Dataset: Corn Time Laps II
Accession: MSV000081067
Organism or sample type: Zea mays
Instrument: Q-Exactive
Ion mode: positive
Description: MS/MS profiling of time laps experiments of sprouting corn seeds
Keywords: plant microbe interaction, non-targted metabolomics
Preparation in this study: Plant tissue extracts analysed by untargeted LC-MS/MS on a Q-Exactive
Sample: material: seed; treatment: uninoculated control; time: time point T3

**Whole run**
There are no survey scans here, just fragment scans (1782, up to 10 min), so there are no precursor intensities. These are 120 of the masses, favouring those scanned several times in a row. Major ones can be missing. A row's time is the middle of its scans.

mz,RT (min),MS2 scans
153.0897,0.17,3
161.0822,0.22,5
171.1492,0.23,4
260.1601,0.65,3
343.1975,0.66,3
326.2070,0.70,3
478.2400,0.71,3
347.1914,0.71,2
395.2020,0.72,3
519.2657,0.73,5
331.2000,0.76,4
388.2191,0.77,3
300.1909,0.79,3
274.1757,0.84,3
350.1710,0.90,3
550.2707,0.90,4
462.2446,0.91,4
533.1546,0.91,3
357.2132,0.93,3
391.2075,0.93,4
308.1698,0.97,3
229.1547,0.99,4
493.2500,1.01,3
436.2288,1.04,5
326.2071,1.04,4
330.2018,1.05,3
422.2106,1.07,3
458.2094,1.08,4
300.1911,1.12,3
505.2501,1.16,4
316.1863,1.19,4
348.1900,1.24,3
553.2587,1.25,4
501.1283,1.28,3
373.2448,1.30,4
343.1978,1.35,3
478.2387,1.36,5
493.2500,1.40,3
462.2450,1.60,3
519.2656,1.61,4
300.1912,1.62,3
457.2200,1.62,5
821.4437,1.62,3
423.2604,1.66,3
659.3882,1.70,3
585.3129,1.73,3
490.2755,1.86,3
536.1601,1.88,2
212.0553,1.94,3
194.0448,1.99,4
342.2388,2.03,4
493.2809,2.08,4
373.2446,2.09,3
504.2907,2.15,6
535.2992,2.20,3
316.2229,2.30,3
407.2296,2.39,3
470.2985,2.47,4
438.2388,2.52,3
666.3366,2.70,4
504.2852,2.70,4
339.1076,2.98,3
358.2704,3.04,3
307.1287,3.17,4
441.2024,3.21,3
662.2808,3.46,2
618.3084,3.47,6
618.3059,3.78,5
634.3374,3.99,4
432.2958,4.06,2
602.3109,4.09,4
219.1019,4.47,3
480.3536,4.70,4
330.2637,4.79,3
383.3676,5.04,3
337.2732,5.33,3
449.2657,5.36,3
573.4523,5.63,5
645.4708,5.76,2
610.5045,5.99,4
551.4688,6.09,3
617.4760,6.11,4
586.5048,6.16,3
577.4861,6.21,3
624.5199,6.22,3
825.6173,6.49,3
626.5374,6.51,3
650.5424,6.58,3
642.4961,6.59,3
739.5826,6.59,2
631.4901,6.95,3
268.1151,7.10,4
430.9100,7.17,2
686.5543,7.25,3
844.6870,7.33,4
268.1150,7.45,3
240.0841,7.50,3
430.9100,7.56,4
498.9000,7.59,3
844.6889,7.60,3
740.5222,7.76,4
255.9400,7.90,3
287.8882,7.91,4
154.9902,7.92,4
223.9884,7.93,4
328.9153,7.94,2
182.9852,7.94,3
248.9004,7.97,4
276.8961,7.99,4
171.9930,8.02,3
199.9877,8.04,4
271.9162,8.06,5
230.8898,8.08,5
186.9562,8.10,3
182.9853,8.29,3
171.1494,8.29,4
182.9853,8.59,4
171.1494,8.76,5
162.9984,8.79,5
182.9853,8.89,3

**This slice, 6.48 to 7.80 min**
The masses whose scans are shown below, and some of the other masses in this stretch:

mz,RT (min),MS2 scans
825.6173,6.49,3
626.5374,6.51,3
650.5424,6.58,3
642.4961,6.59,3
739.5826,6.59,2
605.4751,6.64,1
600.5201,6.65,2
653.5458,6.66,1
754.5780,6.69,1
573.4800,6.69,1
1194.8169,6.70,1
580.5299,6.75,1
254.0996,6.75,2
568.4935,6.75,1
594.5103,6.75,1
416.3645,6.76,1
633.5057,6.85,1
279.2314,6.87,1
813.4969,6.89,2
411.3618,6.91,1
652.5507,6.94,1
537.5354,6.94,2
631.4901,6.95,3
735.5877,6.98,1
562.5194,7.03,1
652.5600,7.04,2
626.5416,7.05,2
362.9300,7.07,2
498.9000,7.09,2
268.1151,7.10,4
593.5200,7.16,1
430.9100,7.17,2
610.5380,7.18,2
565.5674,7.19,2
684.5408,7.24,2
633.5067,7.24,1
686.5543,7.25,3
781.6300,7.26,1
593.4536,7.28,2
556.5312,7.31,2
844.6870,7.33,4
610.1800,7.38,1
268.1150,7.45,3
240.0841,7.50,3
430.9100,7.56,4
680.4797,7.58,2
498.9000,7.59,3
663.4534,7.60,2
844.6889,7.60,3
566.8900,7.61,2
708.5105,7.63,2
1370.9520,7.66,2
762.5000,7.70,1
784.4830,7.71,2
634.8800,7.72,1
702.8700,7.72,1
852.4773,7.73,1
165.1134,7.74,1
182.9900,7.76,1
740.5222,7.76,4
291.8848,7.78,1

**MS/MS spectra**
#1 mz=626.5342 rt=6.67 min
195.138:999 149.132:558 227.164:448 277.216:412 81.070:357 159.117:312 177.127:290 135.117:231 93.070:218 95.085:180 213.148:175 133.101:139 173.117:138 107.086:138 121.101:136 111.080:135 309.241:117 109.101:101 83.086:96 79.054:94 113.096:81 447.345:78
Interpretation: Ion C37H72NO6+, likely [M+NH4]+ of C37H68O6; structure open.
Assigned peaks: m/z 79.054 C6H7+; m/z 81.070 C6H9+; m/z 83.086 C6H11+; m/z 93.070 C7H9+; m/z 95.085 C7H11+; m/z 107.086 C8H11+; m/z 109.101 C8H13+; m/z 111.080 C7H11O+; m/z 113.096 C7H13O+; m/z 121.101 C9H13+; m/z 133.101 C10H13+; m/z 135.117 C10H15+; m/z 149.132 C11H17+; m/z 159.117 C12H15+; m/z 173.117 C9H17O3+; m/z 177.127 C12H17O+; m/z 195.138 C12H19O2+; m/z 213.148 C12H21O3+; m/z 227.164 C13H23O3+; m/z 277.216 C18H29O2+; m/z 309.241 C19H33O3+

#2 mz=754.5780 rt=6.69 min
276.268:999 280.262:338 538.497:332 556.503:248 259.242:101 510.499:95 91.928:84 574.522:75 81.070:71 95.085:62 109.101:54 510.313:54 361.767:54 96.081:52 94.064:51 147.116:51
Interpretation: Ion C43H80NO9+, likely [M+H]+ of C43H79NO9; structure open.
Assigned peaks: m/z 81.070 C6H9+; m/z 95.085 C7H11+; m/z 96.081 C6H10N+; m/z 109.101 C8H13+; m/z 147.116 C11H15+; m/z 259.242 C19H31+; m/z 276.268 C19H34N+; m/z 280.262 C18H34NO+; m/z 574.522 C37H68NO3+

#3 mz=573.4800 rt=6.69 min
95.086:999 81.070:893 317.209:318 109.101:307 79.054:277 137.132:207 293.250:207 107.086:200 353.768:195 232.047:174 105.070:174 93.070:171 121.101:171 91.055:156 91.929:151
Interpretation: Low-mass fragments fit 137.132 C10H17+, 121.101 C9H13+, 109.101 C8H13+, 107.086 C8H11+, 105.070 C8H9+, 95.086 C7H11+, 93.070 C7H9+, 91.055 C7H7+, 81.070 C6H9+, 79.054 C6H7+. Possible markers: 91.055 (benzyl or tropylium).

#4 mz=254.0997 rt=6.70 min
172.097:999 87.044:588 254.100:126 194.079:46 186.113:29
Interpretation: [M+Na]+ of C10H17NO5; best candidate, uncertain: 2-[acetyl(2-acetyloxyethyl)amino]ethyl acetate, CC(=O)OCCN(CCOC(C)=O)C(C)=O.
Assigned peaks: m/z 87.044 C4H7O2+; m/z 172.097 C8H14NO3+ loss of C2H3NaO2; m/z 194.079 C8H13NNaO3+ loss of C2H4O2; m/z 254.100 C10H17NNaO5+ precursor
Candidates for C10H17NO5 [M+Na]+, with the chance of each: 65% 2-[acetyl(2-acetyloxyethyl)amino]ethyl acetate, CC(=O)OCCN(CCOC(C)=O)C(C)=O; 35% something else

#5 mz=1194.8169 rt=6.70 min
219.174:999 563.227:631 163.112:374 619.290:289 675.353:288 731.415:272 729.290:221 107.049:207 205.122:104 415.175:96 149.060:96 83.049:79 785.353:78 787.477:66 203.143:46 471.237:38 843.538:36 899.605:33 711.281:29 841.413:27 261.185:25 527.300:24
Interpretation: Likely Antioxidant 1010, CC(C)(C)c1cc(CCC(=O)OCC(COC(=O)CCc2cc(C(C)(C)C)c(O)c(C(C)(C)C)c2)(COC(=O)CCc2cc(C(C)(C)C)c(O)c(C(C)(C)C)c2)COC(=O)CCc2cc(C(C)(C)C)c(O)c(C(C)(C)C)c2)cc(C(C)(C)C)c1O (C73H108O12, [M+NH4]+).
Assigned peaks: m/z 83.049 C5H7O+; m/z 107.049 C7H7O+ hydroxybenzyl; m/z 149.060 C9H9O2+; m/z 163.112 C11H15O+; m/z 203.143 C14H19O+; m/z 205.122 C13H17O2+; m/z 219.174 C15H23O+; m/z 415.175 C23H27O7+; m/z 675.353 C40H51O9+; m/z 729.290 C41H45O12+; m/z 731.415 C44H59O9+; m/z 785.353 C45H53O12+; m/z 787.477 C48H67O9+
Candidates for C73H108O12 [M+NH4]+, with the chance of each: 85% Antioxidant 1010, CC(C)(C)c1cc(CCC(=O)OCC(COC(=O)CCc2cc(C(C)(C)C)c(O)c(C(C)(C)C)c2)(COC(=O)CCc2cc(C(C)(C)C)c(O)c(C(C)(C)C)c2)COC(=O)CCc2cc(C(C)(C)C)c(O)c(C(C)(C)C)c2)cc(C(C)(C)C)c1O; 15% something else

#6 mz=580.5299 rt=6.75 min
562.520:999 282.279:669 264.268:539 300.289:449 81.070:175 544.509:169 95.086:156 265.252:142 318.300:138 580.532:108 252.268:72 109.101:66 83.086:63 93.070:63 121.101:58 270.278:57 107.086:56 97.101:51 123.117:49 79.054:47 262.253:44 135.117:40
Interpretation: Tentatively the lipid Cer 36:2;O3 (C36H69NO4, [M+H]+).
Assigned peaks: m/z 79.054 C6H7+; m/z 81.070 C6H9+; m/z 83.086 C6H11+; m/z 93.070 C7H9+; m/z 95.086 C7H11+; m/z 97.101 C7H13+; m/z 107.086 C8H11+; m/z 109.101 C8H13+; m/z 121.101 C9H13+; m/z 123.117 C9H15+; m/z 252.268 C17H34N+; m/z 262.253 C18H32N+; m/z 264.268 C18H34N+; m/z 265.252 C18H33O+; m/z 270.278 C17H36NO+; m/z 282.279 C18H36NO+; m/z 300.289 C18H38NO2+; m/z 318.300 C18H40NO3+; m/z 544.509 C36H66NO2+ loss of 2 H2O; m/z 562.520 C36H68NO3+ loss of H2O; m/z 580.532 C36H70NO4+ precursor

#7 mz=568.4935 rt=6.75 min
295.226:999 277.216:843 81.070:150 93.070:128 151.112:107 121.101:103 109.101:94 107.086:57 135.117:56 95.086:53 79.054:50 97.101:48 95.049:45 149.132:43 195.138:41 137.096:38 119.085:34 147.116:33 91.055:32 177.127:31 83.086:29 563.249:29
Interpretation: Ion C34H66NO5+, likely [M+NH4]+ of C34H62O5; structure open.
Assigned peaks: m/z 79.054 C6H7+; m/z 81.070 C6H9+; m/z 93.070 C7H9+; m/z 95.049 C6H7O+; m/z 95.086 C7H11+; m/z 97.101 C7H13+; m/z 107.086 C8H11+; m/z 109.101 C8H13+; m/z 121.101 C9H13+; m/z 135.117 C10H15+; m/z 149.132 C11H17+; m/z 151.112 C10H15O+; m/z 195.138 C12H19O2+; m/z 277.216 C18H29O2+; m/z 295.226 C18H31O3+

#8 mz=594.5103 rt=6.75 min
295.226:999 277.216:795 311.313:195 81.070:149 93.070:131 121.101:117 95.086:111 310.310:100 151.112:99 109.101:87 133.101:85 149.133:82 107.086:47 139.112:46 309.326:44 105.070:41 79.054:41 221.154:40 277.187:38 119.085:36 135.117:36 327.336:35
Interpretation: Ion C36H68NO5+, likely [M+NH4]+ of C36H64O5; structure open. A better scan would help confirm this.
Assigned peaks: m/z 79.054 C6H7+; m/z 81.070 C6H9+; m/z 93.070 C7H9+; m/z 95.086 C7H11+; m/z 105.070 C8H9+; m/z 107.086 C8H11+; m/z 109.101 C8H13+; m/z 121.101 C9H13+; m/z 133.101 C10H13+; m/z 139.112 C9H15O+; m/z 149.133 C11H17+; m/z 151.112 C10H15O+; m/z 221.154 C14H21O2+; m/z 277.216 C18H29O2+; m/z 295.226 C18H31O3+; m/z 310.310 C20H40NO+

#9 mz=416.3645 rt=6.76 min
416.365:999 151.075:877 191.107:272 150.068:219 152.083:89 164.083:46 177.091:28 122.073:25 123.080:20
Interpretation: Candidate ion formulas, none certain: C24H51NO2P+ 0.15.

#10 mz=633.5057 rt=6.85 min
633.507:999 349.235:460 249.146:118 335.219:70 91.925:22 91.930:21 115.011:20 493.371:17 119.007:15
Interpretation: Candidate ion formulas, none certain: C34H69N2O8+ 0.25.

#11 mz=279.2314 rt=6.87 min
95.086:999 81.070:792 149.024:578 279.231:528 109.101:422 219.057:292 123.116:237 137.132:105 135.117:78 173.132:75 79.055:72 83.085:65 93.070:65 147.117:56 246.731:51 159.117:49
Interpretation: Ion formula C18H31O2+; adduct and structure open. Class: Fatty Acyls.
Assigned peaks: m/z 79.055 C6H7+; m/z 81.070 C6H9+; m/z 83.085 C6H11+; m/z 93.070 C7H9+; m/z 95.086 C7H11+; m/z 109.101 C8H13+; m/z 123.116 C9H15+; m/z 135.117 C10H15+; m/z 137.132 C10H17+; m/z 147.117 C11H15+; m/z 279.231 C18H31O2+ precursor

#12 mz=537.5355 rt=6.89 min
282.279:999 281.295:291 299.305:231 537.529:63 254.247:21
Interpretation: Ion formula C34H69N2O2+; adduct and structure open. Class: Fatty Acyls.
Assigned peaks: m/z 281.295 C18H37N2+; m/z 282.279 C18H36NO+; m/z 299.305 C18H39N2O+; m/z 537.529 C34H69N2O2+ precursor

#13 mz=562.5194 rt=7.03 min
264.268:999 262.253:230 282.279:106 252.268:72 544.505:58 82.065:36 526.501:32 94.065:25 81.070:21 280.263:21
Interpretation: [M+H]+ of Cer 18:1;O2/18:2, C36H67NO3 (rule-based lipid annotation).
Assigned peaks: m/z 252.268 C17H34N+; m/z 262.253 C18H32N+; m/z 264.268 C18H34N+; m/z 282.279 C18H36NO+

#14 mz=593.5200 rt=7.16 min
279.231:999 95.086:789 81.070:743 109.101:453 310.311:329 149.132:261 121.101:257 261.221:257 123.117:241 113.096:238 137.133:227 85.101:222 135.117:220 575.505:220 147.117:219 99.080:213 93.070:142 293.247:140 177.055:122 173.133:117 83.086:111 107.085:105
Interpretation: Low-mass fragments fit 173.133 C13H17+, 149.132 C11H17+, 147.117 C11H15+, 137.133 C10H17+, 135.117 C10H15+, 123.117 C9H15+, 121.101 C9H13+, 109.101 C8H13+, 107.085 C8H11+, 95.086 C7H11+, 93.070 C7H9+, 85.101 C6H13+, 83.086 C6H11+, 81.070 C6H9+. Candidate ion formulas, none certain: C31H69N4O6+ 0.09.

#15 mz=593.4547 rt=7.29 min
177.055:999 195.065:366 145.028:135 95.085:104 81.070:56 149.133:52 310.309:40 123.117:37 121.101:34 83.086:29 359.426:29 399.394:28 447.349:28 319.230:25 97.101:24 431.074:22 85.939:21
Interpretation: Ion formula C39H61O4+; adduct and structure open.
Assigned peaks: m/z 81.070 C6H9+; m/z 95.085 C7H11+; m/z 145.028 C9H5O2+; m/z 149.133 C11H17+; m/z 177.055 C10H9O3+; m/z 195.065 C10H11O4+

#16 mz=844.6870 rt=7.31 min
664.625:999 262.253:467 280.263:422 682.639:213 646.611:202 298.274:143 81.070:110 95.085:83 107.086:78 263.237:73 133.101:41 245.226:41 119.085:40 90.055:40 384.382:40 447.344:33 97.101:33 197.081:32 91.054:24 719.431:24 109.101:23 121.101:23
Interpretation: Ion C48H94NO10+, likely [M+H]+ of C48H93NO10; structure open.
Assigned peaks: m/z 81.070 C6H9+; m/z 90.055 C3H8NO2+; m/z 95.085 C7H11+; m/z 107.086 C8H11+; m/z 119.085 C9H11+; m/z 133.101 C10H13+; m/z 245.226 C18H29+; m/z 262.253 C18H32N+; m/z 263.237 C18H31O+; m/z 280.263 C18H34NO+; m/z 298.274 C18H36NO2+; m/z 646.611 C42H80NO3+; m/z 664.625 C42H82NO4+

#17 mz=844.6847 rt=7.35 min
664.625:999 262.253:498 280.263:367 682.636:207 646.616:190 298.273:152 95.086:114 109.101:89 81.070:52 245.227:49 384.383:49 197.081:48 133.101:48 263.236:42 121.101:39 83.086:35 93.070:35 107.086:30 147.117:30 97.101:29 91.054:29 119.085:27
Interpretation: Ion C48H94NO10+, likely [M+H]+ of C48H93NO10; structure open. Class: Sphingolipids.
Assigned peaks: m/z 81.070 C6H9+; m/z 95.086 C7H11+; m/z 109.101 C8H13+; m/z 133.101 C10H13+; m/z 197.081 C10H13O4+; m/z 245.227 C18H29+; m/z 262.253 C18H32N+; m/z 263.236 C18H31O+; m/z 280.263 C18H34NO+; m/z 298.273 C18H36NO2+; m/z 384.383 C24H50NO2+; m/z 646.616 C42H80NO3+; m/z 664.625 C42H82NO4+; m/z 682.636 C42H84NO5+

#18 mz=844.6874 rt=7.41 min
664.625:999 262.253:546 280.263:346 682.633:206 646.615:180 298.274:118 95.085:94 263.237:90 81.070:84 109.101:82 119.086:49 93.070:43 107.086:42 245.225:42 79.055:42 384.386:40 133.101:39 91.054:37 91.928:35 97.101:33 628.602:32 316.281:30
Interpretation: Ion C48H94NO10+, likely [M+H]+ of C48H93NO10; structure open.
Assigned peaks: m/z 79.055 C6H7+; m/z 81.070 C6H9+; m/z 93.070 C7H9+; m/z 95.085 C7H11+; m/z 107.086 C8H11+; m/z 109.101 C8H13+; m/z 119.086 C9H11+; m/z 245.225 C18H29+; m/z 262.253 C18H32N+; m/z 263.237 C18H31O+; m/z 280.263 C18H34NO+; m/z 298.274 C18H36NO2+; m/z 384.386 C24H50NO2+; m/z 646.615 C42H80NO3+; m/z 664.625 C42H82NO4+; m/z 682.633 C42H84NO5+

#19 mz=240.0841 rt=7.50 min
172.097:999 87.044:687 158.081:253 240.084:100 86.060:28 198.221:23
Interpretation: Ion formula C9H15NNaO5+; adduct and structure open. Another ion of the same compound would help confirm this.
Assigned peaks: m/z 87.044 C4H7O2+; m/z 158.081 C7H12NO3+ loss of C2H3NaO2; m/z 172.097 C8H14NO3+ loss of CHNaO2; m/z 240.084 C9H15NNaO5+ precursor

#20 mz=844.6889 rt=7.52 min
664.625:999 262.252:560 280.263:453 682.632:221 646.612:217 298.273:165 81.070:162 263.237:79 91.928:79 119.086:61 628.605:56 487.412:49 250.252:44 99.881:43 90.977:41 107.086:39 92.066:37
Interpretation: Ion C48H94NO10+, likely [M+H]+ of C48H93NO10; structure open.
Assigned peaks: m/z 81.070 C6H9+; m/z 119.086 C9H11+; m/z 250.252 C17H32N+; m/z 262.252 C18H32N+; m/z 263.237 C18H31O+; m/z 280.263 C18H34NO+; m/z 298.273 C18H36NO2+; m/z 646.612 C42H80NO3+; m/z 664.625 C42H82NO4+; m/z 682.632 C42H84NO5+

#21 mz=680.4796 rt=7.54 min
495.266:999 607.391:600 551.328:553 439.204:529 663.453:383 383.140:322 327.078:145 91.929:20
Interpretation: [M+NH4]+ of C42H63O4P: Tris(2,4-di-tert-butylphenyl)phosphate, CC(C)(C)c1ccc(OP(=O)(Oc2ccc(C(C)(C)C)cc2C(C)(C)C)Oc2ccc(C(C)(C)C)cc2C(C)(C)C)c(C(C)(C)C)c1, or an isomer much like it.
Assigned peaks: m/z 327.078 C18H16O4P+; m/z 383.140 C22H24O4P+; m/z 439.204 C26H32O4P+; m/z 495.266 C30H40O4P+; m/z 551.328 C34H48O4P+; m/z 607.391 C38H56O4P+ loss of C4H11N; m/z 663.453 C42H64O4P+ loss of NH3
Candidates for C42H63O4P [M+NH4]+, with the chance of each: 42% Tris(2,4-di-tert-butylphenyl)phosphate, CC(C)(C)c1ccc(OP(=O)(Oc2ccc(C(C)(C)C)cc2C(C)(C)C)Oc2ccc(C(C)(C)C)cc2C(C)(C)C)c(C(C)(C)C)c1; 58% something else

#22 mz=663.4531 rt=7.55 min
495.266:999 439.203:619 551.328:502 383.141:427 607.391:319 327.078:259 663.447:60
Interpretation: Comes out with scan 21, and together they fit one molecule, C42H63O4P, as [M+NH4]+ there and [M+H]+ here. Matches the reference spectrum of Tris(2,4-di-tert-butylphenyl)phosphate. Formula C42H63O4P, ion [M+H]+, structure CC(C)(C)c1ccc(OP(=O)(Oc2ccc(C(C)(C)C)cc2C(C)(C)C)Oc2ccc(C(C)(C)C)cc2C(C)(C)C)c(C(C)(C)C)c1.
Assigned peaks: m/z 383.141 C22H24O4P+; m/z 439.203 C26H32O4P+; m/z 495.266 C30H40O4P+; m/z 551.328 C34H48O4P+; m/z 607.391 C38H56O4P+ loss of C4H8; m/z 663.447 C42H64O4P+ precursor

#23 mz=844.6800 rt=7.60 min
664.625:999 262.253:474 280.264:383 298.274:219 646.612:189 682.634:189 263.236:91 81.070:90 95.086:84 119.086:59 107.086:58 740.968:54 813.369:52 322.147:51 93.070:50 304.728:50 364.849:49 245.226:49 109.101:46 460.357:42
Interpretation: Ion C48H94NO10+, likely [M+H]+ of C48H93NO10; structure open. Class: Sphingolipids.
Assigned peaks: m/z 81.070 C6H9+; m/z 93.070 C7H9+; m/z 95.086 C7H11+; m/z 107.086 C8H11+; m/z 109.101 C8H13+; m/z 119.086 C9H11+; m/z 245.226 C18H29+; m/z 262.253 C18H32N+; m/z 263.236 C18H31O+; m/z 280.264 C18H34NO+; m/z 298.274 C18H36NO2+; m/z 460.357 C32H46NO+; m/z 646.612 C42H80NO3+; m/z 664.625 C42H82NO4+; m/z 682.634 C42H84NO5+

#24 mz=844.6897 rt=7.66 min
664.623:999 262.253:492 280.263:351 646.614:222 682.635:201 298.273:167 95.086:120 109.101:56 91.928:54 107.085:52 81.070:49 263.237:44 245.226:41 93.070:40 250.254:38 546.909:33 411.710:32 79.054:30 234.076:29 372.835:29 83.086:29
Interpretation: Ion C48H94NO10+, likely [M+H]+ of C48H93NO10; structure open.
Assigned peaks: m/z 81.070 C6H9+; m/z 95.086 C7H11+; m/z 107.085 C8H11+; m/z 109.101 C8H13+; m/z 245.226 C18H29+; m/z 262.253 C18H32N+; m/z 263.237 C18H31O+; m/z 280.263 C18H34NO+; m/z 298.273 C18H36NO2+; m/z 646.614 C42H80NO3+; m/z 664.623 C42H82NO4+; m/z 682.635 C42H84NO5+

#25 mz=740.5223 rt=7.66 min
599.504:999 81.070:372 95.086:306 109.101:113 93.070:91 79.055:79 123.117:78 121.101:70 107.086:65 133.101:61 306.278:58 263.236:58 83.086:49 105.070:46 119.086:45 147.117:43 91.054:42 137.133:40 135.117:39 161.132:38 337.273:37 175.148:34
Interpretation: Level 3: PE 36:4 | C41H74NO8P | [M+H]+. Sum composition; the individual chains are not resolved.
Assigned peaks: m/z 79.055 C6H7+; m/z 81.070 C6H9+; m/z 83.086 C6H11+; m/z 91.054 C7H7+; m/z 93.070 C7H9+; m/z 95.086 C7H11+; m/z 105.070 C8H9+; m/z 107.086 C8H11+; m/z 109.101 C8H13+; m/z 119.086 C9H11+; m/z 121.101 C9H13+; m/z 123.117 C9H15+; m/z 133.101 C10H13+; m/z 137.133 C10H17+; m/z 147.117 C11H15+; m/z 263.236 C18H31O+; m/z 306.278 C20H36NO+; m/z 599.504 C39H67O4+

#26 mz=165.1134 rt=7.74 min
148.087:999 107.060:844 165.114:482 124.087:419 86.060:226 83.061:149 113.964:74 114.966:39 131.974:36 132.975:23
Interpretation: Ion formula C8H13N4+; adduct and structure open.
Assigned peaks: m/z 83.061 C4H7N2+ loss of C4H6N2; m/z 107.060 C6H7N2+ loss of C2H6N2; m/z 124.087 C6H10N3+ loss of C2H3N; m/z 148.087 C8H10N3+ loss of NH3; m/z 165.114 C8H13N4+ precursor

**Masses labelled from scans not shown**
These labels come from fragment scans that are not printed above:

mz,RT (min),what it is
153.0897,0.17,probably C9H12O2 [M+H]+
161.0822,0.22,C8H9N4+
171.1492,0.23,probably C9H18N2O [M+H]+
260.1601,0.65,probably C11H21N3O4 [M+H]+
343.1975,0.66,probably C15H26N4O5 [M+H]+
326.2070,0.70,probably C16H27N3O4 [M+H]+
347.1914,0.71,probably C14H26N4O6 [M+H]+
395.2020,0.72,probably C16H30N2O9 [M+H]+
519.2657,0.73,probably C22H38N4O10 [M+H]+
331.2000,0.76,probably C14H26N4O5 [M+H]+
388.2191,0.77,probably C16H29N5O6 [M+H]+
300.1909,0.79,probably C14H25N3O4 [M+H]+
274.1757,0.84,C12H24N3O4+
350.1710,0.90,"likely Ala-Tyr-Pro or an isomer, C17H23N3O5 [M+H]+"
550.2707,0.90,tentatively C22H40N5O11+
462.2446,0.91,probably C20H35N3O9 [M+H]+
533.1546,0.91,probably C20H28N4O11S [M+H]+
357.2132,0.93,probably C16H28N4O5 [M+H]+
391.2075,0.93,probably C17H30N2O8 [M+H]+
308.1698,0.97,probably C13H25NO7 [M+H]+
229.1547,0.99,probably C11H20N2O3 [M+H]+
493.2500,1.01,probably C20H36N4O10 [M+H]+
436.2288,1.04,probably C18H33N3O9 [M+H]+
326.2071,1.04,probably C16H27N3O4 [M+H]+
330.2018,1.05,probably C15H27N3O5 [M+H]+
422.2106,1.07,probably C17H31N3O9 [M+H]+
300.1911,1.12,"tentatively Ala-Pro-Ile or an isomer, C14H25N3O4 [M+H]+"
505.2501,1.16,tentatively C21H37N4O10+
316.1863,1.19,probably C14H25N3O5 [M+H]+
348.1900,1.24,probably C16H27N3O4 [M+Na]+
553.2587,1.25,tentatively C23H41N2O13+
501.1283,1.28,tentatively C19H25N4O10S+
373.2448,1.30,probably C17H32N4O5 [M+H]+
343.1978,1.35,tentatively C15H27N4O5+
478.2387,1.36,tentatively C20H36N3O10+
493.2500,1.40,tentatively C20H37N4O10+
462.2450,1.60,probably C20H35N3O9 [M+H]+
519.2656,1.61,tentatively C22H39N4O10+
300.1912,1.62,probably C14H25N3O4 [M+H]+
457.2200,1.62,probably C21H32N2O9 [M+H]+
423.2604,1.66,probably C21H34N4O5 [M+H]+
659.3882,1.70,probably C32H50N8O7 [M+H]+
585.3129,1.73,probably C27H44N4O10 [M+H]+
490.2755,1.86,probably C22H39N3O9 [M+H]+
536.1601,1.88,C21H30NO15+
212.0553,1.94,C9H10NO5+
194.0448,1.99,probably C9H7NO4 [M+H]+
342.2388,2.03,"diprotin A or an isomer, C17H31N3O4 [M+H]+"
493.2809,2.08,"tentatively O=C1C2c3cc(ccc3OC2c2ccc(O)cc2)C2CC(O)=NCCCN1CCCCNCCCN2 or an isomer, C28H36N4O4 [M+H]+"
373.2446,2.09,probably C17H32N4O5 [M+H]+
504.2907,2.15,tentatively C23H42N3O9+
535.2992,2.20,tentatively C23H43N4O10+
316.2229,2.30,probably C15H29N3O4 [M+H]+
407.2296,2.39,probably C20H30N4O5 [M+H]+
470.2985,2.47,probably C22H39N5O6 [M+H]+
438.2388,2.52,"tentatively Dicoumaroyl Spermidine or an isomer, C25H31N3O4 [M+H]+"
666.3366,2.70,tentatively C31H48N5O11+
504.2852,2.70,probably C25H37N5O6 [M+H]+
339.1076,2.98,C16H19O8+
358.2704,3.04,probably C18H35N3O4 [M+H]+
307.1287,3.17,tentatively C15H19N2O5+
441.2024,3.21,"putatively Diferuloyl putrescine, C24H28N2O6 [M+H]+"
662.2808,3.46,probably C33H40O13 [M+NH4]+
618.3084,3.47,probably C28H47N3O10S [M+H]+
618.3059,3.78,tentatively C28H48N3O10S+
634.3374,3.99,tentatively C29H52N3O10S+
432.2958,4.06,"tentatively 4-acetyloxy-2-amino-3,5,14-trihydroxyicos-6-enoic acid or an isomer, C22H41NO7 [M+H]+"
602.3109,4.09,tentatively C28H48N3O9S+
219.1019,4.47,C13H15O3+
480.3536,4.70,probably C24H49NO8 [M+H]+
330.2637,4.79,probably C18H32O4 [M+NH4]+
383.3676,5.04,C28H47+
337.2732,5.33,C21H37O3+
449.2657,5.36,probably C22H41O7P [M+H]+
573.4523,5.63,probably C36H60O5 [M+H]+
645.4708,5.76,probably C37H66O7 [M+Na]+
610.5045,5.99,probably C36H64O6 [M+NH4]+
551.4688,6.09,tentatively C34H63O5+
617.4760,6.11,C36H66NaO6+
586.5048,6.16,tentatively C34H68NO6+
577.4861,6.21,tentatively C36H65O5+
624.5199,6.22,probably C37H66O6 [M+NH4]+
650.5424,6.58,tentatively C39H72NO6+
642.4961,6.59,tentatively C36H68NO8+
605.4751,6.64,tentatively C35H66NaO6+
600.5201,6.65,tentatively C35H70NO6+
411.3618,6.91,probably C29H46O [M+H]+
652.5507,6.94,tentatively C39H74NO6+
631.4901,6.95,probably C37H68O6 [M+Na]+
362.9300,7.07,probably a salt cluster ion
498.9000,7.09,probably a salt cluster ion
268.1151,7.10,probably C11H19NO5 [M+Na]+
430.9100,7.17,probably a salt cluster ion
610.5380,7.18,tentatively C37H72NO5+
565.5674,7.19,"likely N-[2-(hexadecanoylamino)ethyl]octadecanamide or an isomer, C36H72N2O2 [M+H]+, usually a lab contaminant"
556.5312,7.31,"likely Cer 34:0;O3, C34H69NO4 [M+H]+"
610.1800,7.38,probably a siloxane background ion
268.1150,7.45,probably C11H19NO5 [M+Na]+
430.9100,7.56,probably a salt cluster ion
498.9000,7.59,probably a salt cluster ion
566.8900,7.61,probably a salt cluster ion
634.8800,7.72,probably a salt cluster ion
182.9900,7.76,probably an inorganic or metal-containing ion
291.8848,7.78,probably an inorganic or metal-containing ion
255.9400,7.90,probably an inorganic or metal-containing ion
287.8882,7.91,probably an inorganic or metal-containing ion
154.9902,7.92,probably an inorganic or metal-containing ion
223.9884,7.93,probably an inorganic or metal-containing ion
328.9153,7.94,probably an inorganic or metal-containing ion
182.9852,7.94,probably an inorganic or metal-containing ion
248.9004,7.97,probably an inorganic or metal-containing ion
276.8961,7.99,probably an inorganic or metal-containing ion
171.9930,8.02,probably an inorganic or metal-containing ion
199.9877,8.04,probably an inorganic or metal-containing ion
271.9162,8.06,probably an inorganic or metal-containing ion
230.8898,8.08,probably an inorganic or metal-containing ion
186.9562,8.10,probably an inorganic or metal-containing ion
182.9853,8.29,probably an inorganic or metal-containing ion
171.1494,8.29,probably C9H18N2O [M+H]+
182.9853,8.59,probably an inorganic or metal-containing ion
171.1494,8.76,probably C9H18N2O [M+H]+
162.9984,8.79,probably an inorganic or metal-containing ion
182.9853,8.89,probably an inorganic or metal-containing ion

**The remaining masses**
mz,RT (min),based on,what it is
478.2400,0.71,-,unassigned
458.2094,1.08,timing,probably [M+Na]+ of the molecule that gives 436.2288 (C18H33N3O9)
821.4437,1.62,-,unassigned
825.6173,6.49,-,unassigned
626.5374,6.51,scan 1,probably C37H68O6 [M+NH4]+
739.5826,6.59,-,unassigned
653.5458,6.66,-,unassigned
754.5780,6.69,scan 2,probably C43H79NO9 [M+H]+
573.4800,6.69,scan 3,unassigned
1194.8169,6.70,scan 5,"likely Antioxidant 1010, C73H108O12 [M+NH4]+, usually a lab contaminant"
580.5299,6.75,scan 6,"tentatively Cer 36:2;O3, C36H69NO4 [M+H]+"
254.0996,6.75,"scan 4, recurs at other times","tentatively 2-[acetyl(2-acetyloxyethyl)amino]ethyl acetate, C10H17NO5 [M+Na]+, usually a lab contaminant (perhaps background, or a peak's tail)"
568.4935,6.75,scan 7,probably C34H62O5 [M+NH4]+
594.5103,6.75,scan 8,probably C36H64O5 [M+NH4]+
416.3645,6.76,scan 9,unassigned
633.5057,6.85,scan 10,unassigned
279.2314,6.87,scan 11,C18H31O2+
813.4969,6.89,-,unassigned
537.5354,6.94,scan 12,C34H69N2O2+
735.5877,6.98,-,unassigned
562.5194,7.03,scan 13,"Cer 18:1;O2/18:2, C36H67NO3 [M+H]+"
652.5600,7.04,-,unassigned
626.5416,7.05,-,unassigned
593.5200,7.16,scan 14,unassigned
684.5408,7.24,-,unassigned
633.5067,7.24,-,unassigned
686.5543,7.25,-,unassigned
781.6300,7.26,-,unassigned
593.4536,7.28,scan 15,C39H61O4+
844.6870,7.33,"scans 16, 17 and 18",probably C48H93NO10 [M+H]+
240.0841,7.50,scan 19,probably C9H15NNaO5+
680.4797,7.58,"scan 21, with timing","probably [M+NH4]+ of the molecule that gives 663.4534 (putatively Tris(2,4-di-tert-butylphenyl)phosphate), usually a lab contaminant"
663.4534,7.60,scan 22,"putatively Tris(2,4-di-tert-butylphenyl)phosphate, C42H63O4P [M+H]+, usually a lab contaminant"
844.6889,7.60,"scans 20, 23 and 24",probably C48H93NO10 [M+H]+
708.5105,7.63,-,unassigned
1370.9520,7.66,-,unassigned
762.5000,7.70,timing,probably [M+Na]+ of the molecule that gives 740.5222 (PE 36:4)
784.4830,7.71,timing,probably [M+2Na-H]+ of the molecule that gives 740.5222 (PE 36:4)
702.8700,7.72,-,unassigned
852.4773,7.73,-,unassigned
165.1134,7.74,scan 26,C8H13N4+
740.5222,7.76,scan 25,"PE 36:4, C41H74NO8P [M+H]+"

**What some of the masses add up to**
- At 1.04 min, 2 masses probably come from one molecule, C18H33N3O9: 436.2288 [M+H]+ and 458.2094 [M+Na]+.
- At 7.60 min, 2 masses probably come from one molecule, putatively Tris(2,4-di-tert-butylphenyl)phosphate (C42H63O4P), usually a lab contaminant: 663.4534 [M+H]+ and 680.4797 [M+NH4]+.
- At 7.76 min, 3 masses probably come from one molecule, PE 36:4 (C41H74NO8P): 740.5222 [M+H]+, 762.5000 [M+Na]+ and 784.4830 [M+2Na-H]+.